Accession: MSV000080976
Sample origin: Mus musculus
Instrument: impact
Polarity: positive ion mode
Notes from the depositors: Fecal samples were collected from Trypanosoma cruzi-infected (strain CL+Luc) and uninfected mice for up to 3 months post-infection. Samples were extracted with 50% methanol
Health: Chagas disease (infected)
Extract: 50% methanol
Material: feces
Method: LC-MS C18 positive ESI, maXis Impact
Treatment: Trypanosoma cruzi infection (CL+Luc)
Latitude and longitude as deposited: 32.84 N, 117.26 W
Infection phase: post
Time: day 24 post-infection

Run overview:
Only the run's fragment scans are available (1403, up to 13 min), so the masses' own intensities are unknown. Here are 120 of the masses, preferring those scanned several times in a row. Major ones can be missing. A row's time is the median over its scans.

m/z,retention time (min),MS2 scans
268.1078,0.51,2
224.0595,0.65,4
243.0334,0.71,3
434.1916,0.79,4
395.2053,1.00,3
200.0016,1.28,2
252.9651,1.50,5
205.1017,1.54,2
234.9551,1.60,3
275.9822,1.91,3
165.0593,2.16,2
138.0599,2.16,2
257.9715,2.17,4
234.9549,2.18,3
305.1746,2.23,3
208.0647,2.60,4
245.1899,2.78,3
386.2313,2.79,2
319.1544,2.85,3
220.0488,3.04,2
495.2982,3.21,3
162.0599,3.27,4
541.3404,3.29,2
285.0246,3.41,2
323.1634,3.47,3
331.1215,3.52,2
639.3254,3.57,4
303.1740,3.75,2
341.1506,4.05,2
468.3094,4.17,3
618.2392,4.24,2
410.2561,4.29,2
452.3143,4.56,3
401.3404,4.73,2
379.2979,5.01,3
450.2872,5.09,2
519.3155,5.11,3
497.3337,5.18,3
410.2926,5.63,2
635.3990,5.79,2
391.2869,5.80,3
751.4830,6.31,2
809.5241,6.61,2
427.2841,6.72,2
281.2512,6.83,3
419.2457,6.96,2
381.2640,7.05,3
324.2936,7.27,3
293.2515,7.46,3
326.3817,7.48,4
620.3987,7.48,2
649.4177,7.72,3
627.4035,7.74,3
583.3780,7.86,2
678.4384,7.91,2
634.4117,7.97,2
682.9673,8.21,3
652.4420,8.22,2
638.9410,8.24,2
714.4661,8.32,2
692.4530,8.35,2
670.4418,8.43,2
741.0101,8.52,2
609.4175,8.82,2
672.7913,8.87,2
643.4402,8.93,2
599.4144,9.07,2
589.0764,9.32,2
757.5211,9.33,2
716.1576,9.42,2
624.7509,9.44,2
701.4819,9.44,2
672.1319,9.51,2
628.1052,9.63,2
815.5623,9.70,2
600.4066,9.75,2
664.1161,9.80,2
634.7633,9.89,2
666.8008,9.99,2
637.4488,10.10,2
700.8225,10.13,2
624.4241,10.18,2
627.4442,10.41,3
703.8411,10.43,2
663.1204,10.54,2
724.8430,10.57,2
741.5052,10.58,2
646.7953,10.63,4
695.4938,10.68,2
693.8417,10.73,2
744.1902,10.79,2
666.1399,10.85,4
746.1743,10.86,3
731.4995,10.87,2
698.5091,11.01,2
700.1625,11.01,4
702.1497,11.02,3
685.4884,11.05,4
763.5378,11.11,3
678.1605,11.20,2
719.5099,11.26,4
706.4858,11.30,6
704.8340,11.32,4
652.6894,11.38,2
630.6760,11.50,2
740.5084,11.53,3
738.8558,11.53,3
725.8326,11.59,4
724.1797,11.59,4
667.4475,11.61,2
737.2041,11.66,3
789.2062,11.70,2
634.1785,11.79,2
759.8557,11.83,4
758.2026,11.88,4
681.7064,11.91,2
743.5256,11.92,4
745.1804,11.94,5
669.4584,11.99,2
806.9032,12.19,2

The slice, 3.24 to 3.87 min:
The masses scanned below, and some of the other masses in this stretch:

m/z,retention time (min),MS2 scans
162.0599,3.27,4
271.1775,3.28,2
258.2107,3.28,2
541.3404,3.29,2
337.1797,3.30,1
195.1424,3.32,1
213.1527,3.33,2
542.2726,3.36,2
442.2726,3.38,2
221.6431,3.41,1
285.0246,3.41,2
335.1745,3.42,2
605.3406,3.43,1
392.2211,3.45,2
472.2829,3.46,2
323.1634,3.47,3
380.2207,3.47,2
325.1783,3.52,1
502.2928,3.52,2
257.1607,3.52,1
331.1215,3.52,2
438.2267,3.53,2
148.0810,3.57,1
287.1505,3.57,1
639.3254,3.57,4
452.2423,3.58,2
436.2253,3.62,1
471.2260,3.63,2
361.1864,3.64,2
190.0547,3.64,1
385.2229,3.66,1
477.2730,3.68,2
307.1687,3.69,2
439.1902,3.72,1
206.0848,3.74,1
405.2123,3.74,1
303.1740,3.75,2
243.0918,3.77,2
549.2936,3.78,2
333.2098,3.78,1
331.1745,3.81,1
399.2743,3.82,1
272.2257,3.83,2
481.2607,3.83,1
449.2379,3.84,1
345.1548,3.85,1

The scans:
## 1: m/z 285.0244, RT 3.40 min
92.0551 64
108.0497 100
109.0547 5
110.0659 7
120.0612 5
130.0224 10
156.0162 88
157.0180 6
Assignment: [M+H]+ of C10H9ClN4O2S, probably Sulfachloropyridazine, Nc1ccc(S(=O)(=O)Nc2ccc(Cl)nn2)cc1. Much of the strong signal is not assigned to this ion.

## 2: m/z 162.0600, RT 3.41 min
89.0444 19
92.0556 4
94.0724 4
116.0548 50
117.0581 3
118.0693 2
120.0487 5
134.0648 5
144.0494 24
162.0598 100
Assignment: Likely formula C6H11NO2S ([M+H]+, ion C6H12NO2S+).
Peaks:
162.0598 C6H12NO2S+ precursor
144.0494 C6H10NOS+ (H2O lost)
134.0648 C5H12NOS+ (CO lost)
120.0487 C4H10NOS+ (C2H2O lost)
118.0693 C5H12NS+ (CO2 lost)
116.0548 C5H10NS+ (CH2O2 lost)

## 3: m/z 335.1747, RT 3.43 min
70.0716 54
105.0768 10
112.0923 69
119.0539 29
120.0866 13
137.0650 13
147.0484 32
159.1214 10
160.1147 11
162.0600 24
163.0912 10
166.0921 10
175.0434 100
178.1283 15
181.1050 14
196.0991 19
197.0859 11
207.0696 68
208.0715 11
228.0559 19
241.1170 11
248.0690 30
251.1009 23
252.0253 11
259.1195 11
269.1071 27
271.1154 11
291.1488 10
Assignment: Tentative composition C16H23N4O4+. A better scan would help confirm this.

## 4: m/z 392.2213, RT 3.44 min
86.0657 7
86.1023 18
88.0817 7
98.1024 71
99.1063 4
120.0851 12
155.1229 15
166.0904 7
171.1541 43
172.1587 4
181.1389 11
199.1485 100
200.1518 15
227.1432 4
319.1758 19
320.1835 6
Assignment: Tentative composition C20H30N3O5+. A better scan would help confirm this. Much of the strong signal is not assigned to this ion.

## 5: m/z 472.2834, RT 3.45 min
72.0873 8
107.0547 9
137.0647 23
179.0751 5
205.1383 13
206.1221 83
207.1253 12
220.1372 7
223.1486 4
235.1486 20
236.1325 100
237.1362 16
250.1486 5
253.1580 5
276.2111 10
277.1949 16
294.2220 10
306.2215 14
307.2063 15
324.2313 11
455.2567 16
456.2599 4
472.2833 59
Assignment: Tentative composition C26H38N3O5+.
Possible structures for C26H37N3O5 [M+H]+ (probability):
COc1cc(CCC(=O)NCCCN(CCCCN)C(=O)CCc2ccc(O)cc2)ccc1O (in silico) 7%
COc1cc(CCC(=O)NCCCCNCCCNC(=O)CCc2ccc(O)cc2)ccc1O (in silico) 3%
other 90%
Peaks:
472.2833 C26H38N3O5+ precursor
455.2567 C26H35N2O5+ (NH3 lost)
235.1486 C18H19+
223.1486 C17H19+

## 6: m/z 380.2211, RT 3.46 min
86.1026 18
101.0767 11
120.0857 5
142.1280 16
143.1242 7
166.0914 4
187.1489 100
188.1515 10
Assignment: Likely formula C19H29N3O5 ([M+H]+, ion C19H30N3O5+). Class: Polypeptides.
Possible structures for C19H29N3O5 [M+H]+ (probability):
Thr-Leu-Phe, CC(C)CC(NC(=O)C(N)C(C)O)C(=O)NC(Cc1ccccc1)C(=O)O 12%
Thr-Ile-Phe, CCC(C)C(NC(=O)C(N)C(C)O)C(=O)NC(Cc1ccccc1)C(=O)O 11%
other 77%
Peaks:
187.1489 C14H19+

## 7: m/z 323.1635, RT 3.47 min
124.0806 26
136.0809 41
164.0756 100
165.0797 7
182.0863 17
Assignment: Ion formula C16H23N2O5+; adduct and structure open. A better scan would help confirm this. Much of the strong signal is not assigned to this ion.

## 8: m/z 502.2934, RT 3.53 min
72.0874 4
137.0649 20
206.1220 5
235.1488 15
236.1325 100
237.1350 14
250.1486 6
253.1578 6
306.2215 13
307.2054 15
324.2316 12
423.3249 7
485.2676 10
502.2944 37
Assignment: Tentative composition C27H40N3O6+.
Possible structures for C27H39N3O6 [M+H]+ (probability):
COc1cc(CCC(=O)NCCCN(CCCCN)C(=O)CCc2ccc(O)c(OC)c2)ccc1O (in silico) 9%
COc1cc(CCC(=O)NCCCCNCCCNC(=O)CCc2ccc(O)c(OC)c2)ccc1O (in silico) 4%
other 87%
Peaks:
502.2944 C27H40N3O6+ precursor
485.2676 C27H37N2O6+ (NH3 lost)
253.1578 C13H21N2O3+
235.1488 C18H19+

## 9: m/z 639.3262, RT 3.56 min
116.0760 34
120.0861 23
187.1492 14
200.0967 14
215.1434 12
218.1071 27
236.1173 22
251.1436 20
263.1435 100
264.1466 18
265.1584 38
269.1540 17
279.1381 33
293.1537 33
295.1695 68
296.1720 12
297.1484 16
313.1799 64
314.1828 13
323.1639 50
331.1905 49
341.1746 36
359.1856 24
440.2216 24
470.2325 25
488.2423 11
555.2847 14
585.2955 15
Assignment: Tentative composition C30H47N4O11+.
Possible structures for C30H46N4O11 [M+H]+ (probability):
CC(C)CC(NC(=O)C(NCC(=O)C(O)C(O)C(O)CO)C(C)O)C(=O)NC(Cc1ccccc1)C(=O)N1CCCC1C(=O)O (in silico) 14%
other 86%
Peaks:
585.2955 C30H41N4O8+ (3 H2O lost)
488.2423 C25H34N3O7+
269.1540 C18H21O2+
263.1435 C19H19O+
251.1436 C18H19O+
215.1434 C15H19O+
187.1492 C14H19+

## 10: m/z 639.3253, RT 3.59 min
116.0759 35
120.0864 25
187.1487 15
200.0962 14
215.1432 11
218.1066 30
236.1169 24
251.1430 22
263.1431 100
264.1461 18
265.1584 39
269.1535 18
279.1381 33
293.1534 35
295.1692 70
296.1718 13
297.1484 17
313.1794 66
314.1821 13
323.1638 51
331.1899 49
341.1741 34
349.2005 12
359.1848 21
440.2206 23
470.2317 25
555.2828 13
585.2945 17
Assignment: Tentative composition C30H47N4O11+.
Possible structures for C30H46N4O11 [M+H]+ (probability):
CC(C)CC(NC(=O)C(NCC(=O)C(O)C(O)C(O)CO)C(C)O)C(=O)NC(Cc1ccccc1)C(=O)N1CCCC1C(=O)O (in silico) 14%
other 86%
Peaks:
585.2945 C30H41N4O8+ (3 H2O lost)
215.1432 C15H19O+
187.1487 C14H19+

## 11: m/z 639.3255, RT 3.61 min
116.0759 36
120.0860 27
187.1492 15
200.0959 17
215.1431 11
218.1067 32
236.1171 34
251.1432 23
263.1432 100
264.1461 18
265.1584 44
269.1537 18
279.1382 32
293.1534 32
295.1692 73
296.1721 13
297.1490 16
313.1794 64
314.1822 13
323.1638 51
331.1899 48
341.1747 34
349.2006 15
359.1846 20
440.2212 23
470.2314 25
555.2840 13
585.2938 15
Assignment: Tentative composition C30H47N4O11+.
Possible structures for C30H46N4O11 [M+H]+ (probability):
CC(C)CC(NC(=O)C(NCC(=O)C(O)C(O)C(O)CO)C(C)O)C(=O)NC(Cc1ccccc1)C(=O)N1CCCC1C(=O)O (in silico) 14%
other 86%
Peaks:
585.2938 C30H41N4O8+ (3 H2O lost)
187.1492 C14H19+

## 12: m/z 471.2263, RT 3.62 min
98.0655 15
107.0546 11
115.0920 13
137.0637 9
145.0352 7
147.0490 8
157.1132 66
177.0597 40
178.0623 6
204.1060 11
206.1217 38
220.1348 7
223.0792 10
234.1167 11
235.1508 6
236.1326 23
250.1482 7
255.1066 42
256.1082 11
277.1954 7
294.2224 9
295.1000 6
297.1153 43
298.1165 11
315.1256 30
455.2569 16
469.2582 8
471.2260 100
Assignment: Likely formula C24H30N4O6 ([M+H]+, ion C24H31N4O6+). A better scan would help confirm this.
Possible structures for C24H30N4O6 [M+H]+ (probability):
Cc1oc2c(C)c3oc(=O)c(CCC(=O)NC(CCCNC(=N)N)C(=O)O)c(C)c3cc2c1C (in silico) 17%
other 83%
Peaks:
471.2260 C24H31N4O6+ precursor
315.1256 C18H19O5+
297.1153 C18H17O4+
295.1000 C18H15O4+
294.2224 C21H28N+
277.1954 C21H25+
235.1508 C18H19+
220.1348 C13H18NO2+

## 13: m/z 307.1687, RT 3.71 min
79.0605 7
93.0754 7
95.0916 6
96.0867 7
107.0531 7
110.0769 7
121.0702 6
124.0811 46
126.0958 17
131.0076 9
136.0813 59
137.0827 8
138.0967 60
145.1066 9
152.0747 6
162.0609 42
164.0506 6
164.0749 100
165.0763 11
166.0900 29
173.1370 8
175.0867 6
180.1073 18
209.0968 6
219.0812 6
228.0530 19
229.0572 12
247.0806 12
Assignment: Tentative composition C16H23N2O4+. A better scan would help confirm this. Much of the strong signal is not assigned to this ion.

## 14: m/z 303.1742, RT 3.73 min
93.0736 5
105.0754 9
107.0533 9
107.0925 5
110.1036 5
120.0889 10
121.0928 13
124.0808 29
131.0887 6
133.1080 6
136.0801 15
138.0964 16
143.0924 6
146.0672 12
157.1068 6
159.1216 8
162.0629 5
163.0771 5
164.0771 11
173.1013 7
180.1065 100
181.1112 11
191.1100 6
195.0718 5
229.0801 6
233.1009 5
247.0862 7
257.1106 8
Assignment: Tentative composition C17H23N2O3+. A better scan would help confirm this. Much of the strong signal is not assigned to this ion.

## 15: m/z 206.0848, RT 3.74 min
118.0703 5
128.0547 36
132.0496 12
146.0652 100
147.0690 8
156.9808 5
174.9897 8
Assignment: Tentative composition C11H12NO3+. Much of the strong signal is not assigned to this ion.

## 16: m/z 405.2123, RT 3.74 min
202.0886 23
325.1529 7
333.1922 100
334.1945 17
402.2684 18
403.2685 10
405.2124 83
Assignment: Likely formula C17H34O9 ([M+Na]+, ion C17H34NaO9+).
Possible structures for C17H34O9 [M+Na]+ (probability):
CCOCCOCCOCCOCCOCCOCCOCCC(=O)O 24%
other 76%
Peaks:
405.2124 C17H34NaO9+ precursor
325.1529 C13H25O9+ (C4H9Na lost)

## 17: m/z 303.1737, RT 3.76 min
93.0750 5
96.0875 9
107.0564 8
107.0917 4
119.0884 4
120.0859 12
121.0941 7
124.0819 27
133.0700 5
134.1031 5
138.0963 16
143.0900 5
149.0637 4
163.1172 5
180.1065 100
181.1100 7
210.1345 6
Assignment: Tentative composition C17H23N2O3+. A better scan would help confirm this. Much of the strong signal is not assigned to this ion.

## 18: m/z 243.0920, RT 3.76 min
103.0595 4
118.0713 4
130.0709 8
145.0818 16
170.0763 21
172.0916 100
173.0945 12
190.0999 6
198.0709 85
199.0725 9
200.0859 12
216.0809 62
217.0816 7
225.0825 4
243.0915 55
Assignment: Tentative composition C17H11N2+. Possibly formed in the source. Much of the strong signal is not assigned to this ion.

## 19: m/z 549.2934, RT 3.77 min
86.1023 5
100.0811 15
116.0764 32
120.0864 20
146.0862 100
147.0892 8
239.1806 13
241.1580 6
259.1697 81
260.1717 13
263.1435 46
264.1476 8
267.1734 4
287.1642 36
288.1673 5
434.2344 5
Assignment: Tentative composition C27H41N4O8+.
Peaks:
267.1734 C14H23N2O3+
263.1435 C19H19O+
259.1697 C17H23O2+
239.1806 C18H23+

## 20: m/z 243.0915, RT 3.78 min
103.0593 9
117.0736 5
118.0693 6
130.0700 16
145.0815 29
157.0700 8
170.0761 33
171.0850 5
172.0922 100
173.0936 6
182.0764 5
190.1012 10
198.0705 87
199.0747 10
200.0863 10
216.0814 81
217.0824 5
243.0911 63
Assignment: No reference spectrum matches. Tentative formulas, best first: C9H15N4O2S+ 0.71. The first would be C9H14N4O2S as [M+H]+. Under C9H15N4O2S+: fragments: 216.0814 C8H14N3O2S+, 200.0863 C8H14N3OS+, 198.0705 C8H12N3OS+, 182.0764 C8H12N3S+, 172.0922 C7H14N3S+, 170.0761 C7H12N3S+, 145.0815 C6H13N2S+, 130.0700 C6H12NS+, 118.0693 C5H12NS+, 117.0736 C6H13S+, 103.0593 C5H11S+. Precursor loses HCN to 216.0814, HNCO to 200.0863, CH3NO to 198.0705.

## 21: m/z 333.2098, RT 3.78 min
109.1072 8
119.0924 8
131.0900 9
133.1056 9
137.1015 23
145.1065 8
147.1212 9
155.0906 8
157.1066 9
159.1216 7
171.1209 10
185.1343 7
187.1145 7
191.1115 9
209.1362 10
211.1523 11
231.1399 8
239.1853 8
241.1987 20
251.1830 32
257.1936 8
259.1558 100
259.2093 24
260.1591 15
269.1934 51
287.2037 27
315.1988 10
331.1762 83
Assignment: Tentative composition C20H29O4+. Much of the strong signal is not assigned to this ion.

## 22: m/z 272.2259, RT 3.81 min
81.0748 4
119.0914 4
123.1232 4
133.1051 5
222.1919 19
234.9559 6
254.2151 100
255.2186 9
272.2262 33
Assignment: Tentative composition C15H30NO3+. A better scan would help confirm this.
Possible structures for C15H29NO3 [M+H]+ (probability):
COC(=O)CCCCCCCC1CCC(O)C(C)N1 38%
other 62%
Peaks:
272.2262 C15H30NO3+ precursor
254.2151 C15H28NO2+ (H2O lost)

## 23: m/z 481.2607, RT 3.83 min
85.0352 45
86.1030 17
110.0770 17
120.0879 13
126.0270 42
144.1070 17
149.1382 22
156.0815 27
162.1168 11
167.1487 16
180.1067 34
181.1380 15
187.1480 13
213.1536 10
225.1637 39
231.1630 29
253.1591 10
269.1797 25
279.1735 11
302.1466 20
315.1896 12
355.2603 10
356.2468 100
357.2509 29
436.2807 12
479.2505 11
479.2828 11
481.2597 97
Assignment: Likely formula C21H40N2O8S ([M+H]+, ion C21H41N2O8S+). Class: Fatty Acyls. A better scan would help confirm this.
Possible structures for C21H40N2O8S [M+H]+ (probability):
C[N+](C)(C)CC(CC(=O)[O-])OC(=O)CCCCCCCCCCC(=O)NCCS(=O)(=O)O (in silico) 18%
other 82%
Peaks:
481.2597 C21H41N2O8S+ precursor
356.2468 C19H34NO5+
355.2603 C19H35N2O4+
315.1896 C19H27N2S+
302.1466 C14H24NO4S+
279.1735 C12H27N2O3S+
225.1637 C17H21+
187.1480 C14H19+
180.1067 C7H18NO2S+
156.0815 C11H10N+

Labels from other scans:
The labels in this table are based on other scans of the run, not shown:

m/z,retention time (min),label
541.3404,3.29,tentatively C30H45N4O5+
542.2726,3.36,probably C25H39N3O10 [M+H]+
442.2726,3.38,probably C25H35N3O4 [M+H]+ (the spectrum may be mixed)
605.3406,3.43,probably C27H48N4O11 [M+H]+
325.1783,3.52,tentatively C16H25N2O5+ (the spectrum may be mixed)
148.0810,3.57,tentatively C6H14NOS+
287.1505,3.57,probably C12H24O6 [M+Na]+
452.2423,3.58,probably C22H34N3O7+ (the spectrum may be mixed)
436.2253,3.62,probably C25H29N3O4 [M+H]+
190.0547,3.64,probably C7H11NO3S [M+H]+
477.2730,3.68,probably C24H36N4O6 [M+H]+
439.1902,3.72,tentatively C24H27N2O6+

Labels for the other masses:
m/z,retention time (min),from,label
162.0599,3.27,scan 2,probably C6H11NO2S [M+H]+
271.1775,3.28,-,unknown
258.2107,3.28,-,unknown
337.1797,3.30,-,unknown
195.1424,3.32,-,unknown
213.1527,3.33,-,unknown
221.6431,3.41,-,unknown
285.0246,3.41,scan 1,"likely Sulfachloropyridazine, C10H9ClN4O2S [M+H]+ (the spectrum may be mixed), often an added standard"
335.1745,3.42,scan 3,tentatively C16H23N4O4+
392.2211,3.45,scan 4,tentatively C20H30N3O5+ (the spectrum may be mixed)
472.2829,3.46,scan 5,tentatively C26H38N3O5+
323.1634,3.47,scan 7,probably C16H23N2O5+ (the spectrum may be mixed)
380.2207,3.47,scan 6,probably C19H29N3O5 [M+H]+
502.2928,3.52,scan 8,tentatively C27H40N3O6+
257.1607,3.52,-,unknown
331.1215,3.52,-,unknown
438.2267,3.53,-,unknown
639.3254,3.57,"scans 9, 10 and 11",tentatively C30H47N4O11+
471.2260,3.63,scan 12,probably C24H30N4O6 [M+H]+
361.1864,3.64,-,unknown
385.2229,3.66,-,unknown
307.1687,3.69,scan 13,tentatively C16H23N2O4+ (the spectrum may be mixed)
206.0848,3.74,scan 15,tentatively C11H12NO3+ (the spectrum may be mixed)
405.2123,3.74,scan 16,probably C17H34O9 [M+Na]+
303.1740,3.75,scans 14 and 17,tentatively C17H23N2O3+ (the spectrum may be mixed)
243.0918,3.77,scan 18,tentatively C17H11N2+ (the spectrum may be mixed)
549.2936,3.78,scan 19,tentatively C27H41N4O8+
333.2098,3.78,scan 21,tentatively C20H29O4+ (the spectrum may be mixed)
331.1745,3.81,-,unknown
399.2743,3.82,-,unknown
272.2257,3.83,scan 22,tentatively C15H30NO3+
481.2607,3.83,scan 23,probably C21H40N2O8S [M+H]+
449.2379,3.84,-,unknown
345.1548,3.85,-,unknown